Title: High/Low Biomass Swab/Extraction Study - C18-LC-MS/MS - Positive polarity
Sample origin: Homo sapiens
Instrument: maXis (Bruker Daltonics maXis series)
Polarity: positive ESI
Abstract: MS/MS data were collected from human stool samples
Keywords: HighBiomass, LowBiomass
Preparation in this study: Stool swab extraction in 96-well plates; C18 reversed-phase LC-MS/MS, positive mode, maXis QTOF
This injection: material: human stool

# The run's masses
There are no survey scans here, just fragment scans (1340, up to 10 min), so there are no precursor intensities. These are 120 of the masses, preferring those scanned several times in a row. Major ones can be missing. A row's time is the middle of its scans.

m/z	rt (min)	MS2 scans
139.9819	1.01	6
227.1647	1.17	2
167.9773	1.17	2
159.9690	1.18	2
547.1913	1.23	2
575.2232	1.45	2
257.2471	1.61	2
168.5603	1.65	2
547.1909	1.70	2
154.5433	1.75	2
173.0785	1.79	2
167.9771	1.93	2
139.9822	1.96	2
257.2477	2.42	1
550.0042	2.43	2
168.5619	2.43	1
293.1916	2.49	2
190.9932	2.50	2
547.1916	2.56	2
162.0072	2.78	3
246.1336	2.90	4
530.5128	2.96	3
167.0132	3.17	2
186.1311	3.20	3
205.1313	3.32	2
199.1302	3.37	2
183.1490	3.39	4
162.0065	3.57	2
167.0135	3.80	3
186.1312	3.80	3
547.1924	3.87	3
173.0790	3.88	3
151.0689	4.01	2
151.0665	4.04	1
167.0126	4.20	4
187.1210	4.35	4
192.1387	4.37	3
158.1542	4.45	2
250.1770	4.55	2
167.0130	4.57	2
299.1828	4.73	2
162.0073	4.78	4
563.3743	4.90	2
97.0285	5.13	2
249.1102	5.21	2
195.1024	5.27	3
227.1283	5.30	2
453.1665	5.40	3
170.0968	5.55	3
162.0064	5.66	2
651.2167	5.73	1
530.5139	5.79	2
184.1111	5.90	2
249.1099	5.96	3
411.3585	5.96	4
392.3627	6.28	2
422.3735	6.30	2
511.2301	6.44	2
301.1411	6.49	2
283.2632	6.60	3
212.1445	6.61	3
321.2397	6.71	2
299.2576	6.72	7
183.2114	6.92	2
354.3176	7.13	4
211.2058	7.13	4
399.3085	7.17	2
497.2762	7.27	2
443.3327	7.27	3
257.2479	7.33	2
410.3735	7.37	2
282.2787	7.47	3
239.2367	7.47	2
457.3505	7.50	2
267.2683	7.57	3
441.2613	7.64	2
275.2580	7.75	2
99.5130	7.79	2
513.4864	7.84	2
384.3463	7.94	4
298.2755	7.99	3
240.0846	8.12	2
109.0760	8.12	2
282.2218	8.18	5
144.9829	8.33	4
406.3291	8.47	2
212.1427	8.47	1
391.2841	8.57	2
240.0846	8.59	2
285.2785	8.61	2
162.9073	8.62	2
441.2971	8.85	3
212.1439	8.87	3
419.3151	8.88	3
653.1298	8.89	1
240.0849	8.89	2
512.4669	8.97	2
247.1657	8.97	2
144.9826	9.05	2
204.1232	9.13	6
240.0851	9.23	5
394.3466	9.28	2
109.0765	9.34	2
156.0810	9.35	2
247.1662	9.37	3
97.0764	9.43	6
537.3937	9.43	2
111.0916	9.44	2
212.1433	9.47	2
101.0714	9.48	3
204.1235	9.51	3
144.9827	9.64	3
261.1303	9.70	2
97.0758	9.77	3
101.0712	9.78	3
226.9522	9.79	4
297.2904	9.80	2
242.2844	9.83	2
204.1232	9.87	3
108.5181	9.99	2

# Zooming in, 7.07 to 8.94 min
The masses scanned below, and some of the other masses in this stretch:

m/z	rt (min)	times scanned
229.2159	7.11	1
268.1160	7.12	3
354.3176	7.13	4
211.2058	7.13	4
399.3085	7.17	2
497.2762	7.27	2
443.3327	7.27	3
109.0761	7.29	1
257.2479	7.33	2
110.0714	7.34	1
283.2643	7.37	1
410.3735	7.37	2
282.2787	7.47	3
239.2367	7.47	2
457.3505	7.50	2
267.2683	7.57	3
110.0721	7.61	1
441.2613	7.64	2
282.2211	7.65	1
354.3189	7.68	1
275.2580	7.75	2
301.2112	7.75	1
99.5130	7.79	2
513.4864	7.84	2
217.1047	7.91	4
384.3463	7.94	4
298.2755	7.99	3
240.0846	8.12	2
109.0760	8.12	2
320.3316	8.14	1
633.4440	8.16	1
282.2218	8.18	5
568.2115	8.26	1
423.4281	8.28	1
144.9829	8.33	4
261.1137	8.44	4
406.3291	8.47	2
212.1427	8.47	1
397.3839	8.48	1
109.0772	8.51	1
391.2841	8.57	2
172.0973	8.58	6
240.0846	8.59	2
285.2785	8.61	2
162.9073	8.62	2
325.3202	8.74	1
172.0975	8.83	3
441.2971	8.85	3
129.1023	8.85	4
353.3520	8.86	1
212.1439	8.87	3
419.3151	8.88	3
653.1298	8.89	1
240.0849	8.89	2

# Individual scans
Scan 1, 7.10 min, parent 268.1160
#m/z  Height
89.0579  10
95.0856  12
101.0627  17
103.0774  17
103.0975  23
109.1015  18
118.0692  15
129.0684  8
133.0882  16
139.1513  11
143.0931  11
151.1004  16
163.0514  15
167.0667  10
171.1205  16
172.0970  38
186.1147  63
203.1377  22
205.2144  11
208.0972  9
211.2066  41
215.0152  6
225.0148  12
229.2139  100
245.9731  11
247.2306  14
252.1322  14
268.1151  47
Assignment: Low-mass fragments fit 109.1015 C8H13+, 103.0975 C3H11N4+, 95.0856 C7H11+.

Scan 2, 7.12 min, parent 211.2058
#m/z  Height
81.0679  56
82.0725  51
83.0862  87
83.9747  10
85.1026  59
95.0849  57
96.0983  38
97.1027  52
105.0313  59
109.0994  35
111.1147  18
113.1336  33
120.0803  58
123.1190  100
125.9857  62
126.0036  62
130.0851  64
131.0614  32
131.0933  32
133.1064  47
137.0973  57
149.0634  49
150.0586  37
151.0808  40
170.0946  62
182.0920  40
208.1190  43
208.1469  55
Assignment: Low-mass fragments fit 113.1336 C8H17+, 97.1027 C7H13+, 85.1026 C6H13+, 83.0862 C6H11+.

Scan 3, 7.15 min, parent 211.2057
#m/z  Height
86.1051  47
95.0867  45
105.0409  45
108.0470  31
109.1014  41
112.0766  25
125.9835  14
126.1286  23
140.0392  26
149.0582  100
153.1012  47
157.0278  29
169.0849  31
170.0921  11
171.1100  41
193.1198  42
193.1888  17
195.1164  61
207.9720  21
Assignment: Ion formula probably C14H27O+. A better scan would help confirm this. Much of the strong signal is not assigned to this ion.

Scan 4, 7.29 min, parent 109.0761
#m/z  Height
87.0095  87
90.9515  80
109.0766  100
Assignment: Ion formula probably C6H9N2+. A better scan would help confirm this.

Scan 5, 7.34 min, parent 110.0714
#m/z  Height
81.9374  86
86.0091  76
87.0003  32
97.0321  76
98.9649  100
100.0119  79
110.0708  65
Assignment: Ion formula probably C5H8N3+. Much of the strong signal is not assigned to this ion.

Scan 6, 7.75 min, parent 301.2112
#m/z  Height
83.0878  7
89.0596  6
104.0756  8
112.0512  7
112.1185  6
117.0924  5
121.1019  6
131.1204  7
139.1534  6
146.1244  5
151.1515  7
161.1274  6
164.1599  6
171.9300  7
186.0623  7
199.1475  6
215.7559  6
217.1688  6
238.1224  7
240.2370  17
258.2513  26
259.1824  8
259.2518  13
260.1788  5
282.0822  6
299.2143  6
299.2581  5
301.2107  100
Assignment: Low-mass fragments fit 121.1019 C9H13+, 117.0924 C6H13O2+, 89.0596 C4H9O2+. Commonly read as 89.0596 (polyethylene glycol unit), though other structures fit.

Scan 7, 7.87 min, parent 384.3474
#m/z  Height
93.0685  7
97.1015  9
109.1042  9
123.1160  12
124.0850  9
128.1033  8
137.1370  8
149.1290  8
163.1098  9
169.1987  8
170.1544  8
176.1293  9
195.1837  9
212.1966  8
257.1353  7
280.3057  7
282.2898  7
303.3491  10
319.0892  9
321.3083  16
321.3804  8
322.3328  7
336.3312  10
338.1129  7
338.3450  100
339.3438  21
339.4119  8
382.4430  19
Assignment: Composition C23H46NO3+; not identified further. Confidence 0.92.
Fragment ions:
338.3450: C22H44NO+
176.1293: C8H18NO3+
170.1544: C10H20NO+
123.1160: C9H15+
97.1015: C7H13+
93.0685: C7H9+

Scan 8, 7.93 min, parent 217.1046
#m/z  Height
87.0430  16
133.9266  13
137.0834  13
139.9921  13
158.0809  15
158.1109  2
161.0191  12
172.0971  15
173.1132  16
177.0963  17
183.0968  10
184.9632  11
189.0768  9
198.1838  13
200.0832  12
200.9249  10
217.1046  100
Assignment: Precursor loses CO2 to 173.1132. Low-mass fragments fit 87.0430 C4H7O2+.

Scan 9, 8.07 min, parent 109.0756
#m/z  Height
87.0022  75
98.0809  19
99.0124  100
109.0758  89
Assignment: Ion formula probably C6H9N2+. May be an in-source fragment.

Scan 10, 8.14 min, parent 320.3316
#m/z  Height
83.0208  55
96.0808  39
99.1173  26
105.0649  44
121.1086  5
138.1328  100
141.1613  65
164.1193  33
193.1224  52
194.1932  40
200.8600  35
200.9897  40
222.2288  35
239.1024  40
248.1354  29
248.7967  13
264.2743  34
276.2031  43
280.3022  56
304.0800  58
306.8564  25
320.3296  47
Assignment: Low-mass fragments fit 105.0649 C3H9N2O2+, 99.1173 C7H15+.

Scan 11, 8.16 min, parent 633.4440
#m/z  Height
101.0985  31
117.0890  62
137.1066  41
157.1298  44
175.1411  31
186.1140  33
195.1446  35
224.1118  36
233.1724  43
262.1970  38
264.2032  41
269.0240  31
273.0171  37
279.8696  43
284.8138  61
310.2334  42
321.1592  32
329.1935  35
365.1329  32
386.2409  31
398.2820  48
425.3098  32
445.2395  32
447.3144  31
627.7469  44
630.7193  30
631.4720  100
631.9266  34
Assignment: No confident match or formula.

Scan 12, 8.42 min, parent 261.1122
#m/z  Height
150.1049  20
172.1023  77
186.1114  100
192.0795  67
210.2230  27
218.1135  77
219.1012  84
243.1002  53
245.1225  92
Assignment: Precursor loses H2O to 243.1002, C2H2O to 219.1012.

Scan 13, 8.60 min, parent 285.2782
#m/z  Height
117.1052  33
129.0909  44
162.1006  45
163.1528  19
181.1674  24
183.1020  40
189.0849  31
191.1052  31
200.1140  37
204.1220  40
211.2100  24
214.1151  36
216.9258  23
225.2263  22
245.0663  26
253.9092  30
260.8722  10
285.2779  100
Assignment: Ion formula probably C18H37O2+. A better scan would help confirm this. Much of the strong signal is not assigned to this ion.

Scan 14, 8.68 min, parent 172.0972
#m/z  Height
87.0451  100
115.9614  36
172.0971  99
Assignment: Ion formula probably C8H14NO3+. A better scan would help confirm this. Confidence 0.86.
Fragment ions:
172.0971: C8H14NO3+ precursor
87.0451: C4H7O2+

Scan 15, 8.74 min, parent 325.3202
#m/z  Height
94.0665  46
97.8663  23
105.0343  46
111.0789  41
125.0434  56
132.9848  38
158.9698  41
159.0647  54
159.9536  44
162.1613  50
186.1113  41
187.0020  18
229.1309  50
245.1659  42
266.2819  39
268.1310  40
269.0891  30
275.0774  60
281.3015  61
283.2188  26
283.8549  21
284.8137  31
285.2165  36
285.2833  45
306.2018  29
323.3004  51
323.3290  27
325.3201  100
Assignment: Low-mass fragments fit 94.0665 C6H8N+.

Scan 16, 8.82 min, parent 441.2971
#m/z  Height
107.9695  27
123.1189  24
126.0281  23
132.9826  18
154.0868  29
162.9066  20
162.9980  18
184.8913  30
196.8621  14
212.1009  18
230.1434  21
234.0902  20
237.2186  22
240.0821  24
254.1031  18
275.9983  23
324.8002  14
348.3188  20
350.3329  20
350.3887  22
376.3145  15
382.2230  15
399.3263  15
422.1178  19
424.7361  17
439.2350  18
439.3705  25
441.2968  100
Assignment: Ion formula probably C26H42NaO4+. This ion alone may not settle the call. Much of the strong signal is not assigned to this ion.

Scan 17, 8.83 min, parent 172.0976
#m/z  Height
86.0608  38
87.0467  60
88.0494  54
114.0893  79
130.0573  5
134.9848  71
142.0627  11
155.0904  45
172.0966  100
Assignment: Ion formula probably C8H14NO3+. A better scan would help confirm this.

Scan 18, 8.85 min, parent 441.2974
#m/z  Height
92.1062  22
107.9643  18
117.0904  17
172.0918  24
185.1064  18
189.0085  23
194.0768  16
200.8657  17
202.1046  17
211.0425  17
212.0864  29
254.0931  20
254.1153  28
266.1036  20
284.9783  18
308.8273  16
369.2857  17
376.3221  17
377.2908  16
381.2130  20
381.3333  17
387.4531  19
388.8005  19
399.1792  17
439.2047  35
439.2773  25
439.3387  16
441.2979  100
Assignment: Ion formula probably C26H42NaO4+. This ion alone may not settle the call. Much of the strong signal is not assigned to this ion.

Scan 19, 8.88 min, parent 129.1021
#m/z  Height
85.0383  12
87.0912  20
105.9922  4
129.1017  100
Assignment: Likely formula C6H12N2O ([M+H]+, ion C6H13N2O+). Confidence 0.91.
Possible structures for C6H12N2O [M+H]+ (probability):
1-Acetylpiperazine, CC(=O)N1CCNCC1, p=18%
N-[1-(dimethylamino)ethylidene]acetamide, CC(=O)N=C(C)N(C)C, p=6%
something else, p=76%
Fragment ions:
129.1017: C6H13N2O+ precursor
87.0912: C4H11N2+
85.0383: C3H5N2O+

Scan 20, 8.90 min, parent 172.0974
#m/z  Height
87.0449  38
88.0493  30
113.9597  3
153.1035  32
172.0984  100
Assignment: Ion formula probably C8H14NO3+.

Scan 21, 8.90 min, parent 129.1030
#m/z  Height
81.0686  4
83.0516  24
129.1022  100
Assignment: Composition C6H13N2O+; not identified further. A better scan would help confirm this.

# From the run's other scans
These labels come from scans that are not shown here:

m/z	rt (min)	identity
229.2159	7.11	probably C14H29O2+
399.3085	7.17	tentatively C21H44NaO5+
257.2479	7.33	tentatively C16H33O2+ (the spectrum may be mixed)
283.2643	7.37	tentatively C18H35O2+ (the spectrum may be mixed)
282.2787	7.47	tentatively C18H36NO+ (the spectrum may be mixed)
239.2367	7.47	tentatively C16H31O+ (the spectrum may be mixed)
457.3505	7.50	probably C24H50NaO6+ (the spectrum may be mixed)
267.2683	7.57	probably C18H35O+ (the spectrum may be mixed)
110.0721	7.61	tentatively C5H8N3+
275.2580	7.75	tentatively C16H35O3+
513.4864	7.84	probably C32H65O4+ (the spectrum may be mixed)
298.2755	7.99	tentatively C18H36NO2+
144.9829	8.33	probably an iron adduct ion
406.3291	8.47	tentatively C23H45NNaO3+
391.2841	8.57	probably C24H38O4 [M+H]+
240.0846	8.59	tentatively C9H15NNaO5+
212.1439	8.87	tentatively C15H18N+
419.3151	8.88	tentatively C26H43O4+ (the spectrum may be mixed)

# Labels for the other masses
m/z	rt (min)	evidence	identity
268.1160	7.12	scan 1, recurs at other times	unknown (perhaps background, or a peak's tail)
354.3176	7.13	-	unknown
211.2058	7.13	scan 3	tentatively C14H27O+ (the spectrum may be mixed)
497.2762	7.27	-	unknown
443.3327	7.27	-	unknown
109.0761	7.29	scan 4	tentatively C6H9N2+
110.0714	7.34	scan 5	tentatively C5H8N3+ (the spectrum may be mixed)
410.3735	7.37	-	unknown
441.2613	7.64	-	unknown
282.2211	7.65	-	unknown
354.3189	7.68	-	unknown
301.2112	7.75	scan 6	unknown
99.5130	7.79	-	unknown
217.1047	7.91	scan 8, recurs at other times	unknown (perhaps background, or a peak's tail)
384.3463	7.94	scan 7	C23H46NO3+
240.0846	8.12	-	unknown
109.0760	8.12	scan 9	tentatively C6H9N2+
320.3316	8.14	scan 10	unknown
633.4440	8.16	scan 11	unknown
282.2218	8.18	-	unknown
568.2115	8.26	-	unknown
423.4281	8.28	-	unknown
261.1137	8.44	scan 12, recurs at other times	unknown (perhaps background, or a peak's tail)
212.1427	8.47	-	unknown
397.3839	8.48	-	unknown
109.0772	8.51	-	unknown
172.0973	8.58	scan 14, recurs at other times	tentatively C8H14NO3+ (perhaps background, or a peak's tail)
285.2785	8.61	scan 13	tentatively C18H37O2+ (the spectrum may be mixed)
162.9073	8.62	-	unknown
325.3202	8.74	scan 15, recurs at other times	unknown (perhaps background, or a peak's tail)
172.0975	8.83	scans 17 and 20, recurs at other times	tentatively C8H14NO3+ (perhaps background, or a peak's tail)
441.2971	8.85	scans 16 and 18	tentatively C26H42NaO4+ (the spectrum may be mixed)
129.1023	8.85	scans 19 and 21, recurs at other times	probably C6H12N2O [M+H]+ (perhaps background, or a peak's tail)
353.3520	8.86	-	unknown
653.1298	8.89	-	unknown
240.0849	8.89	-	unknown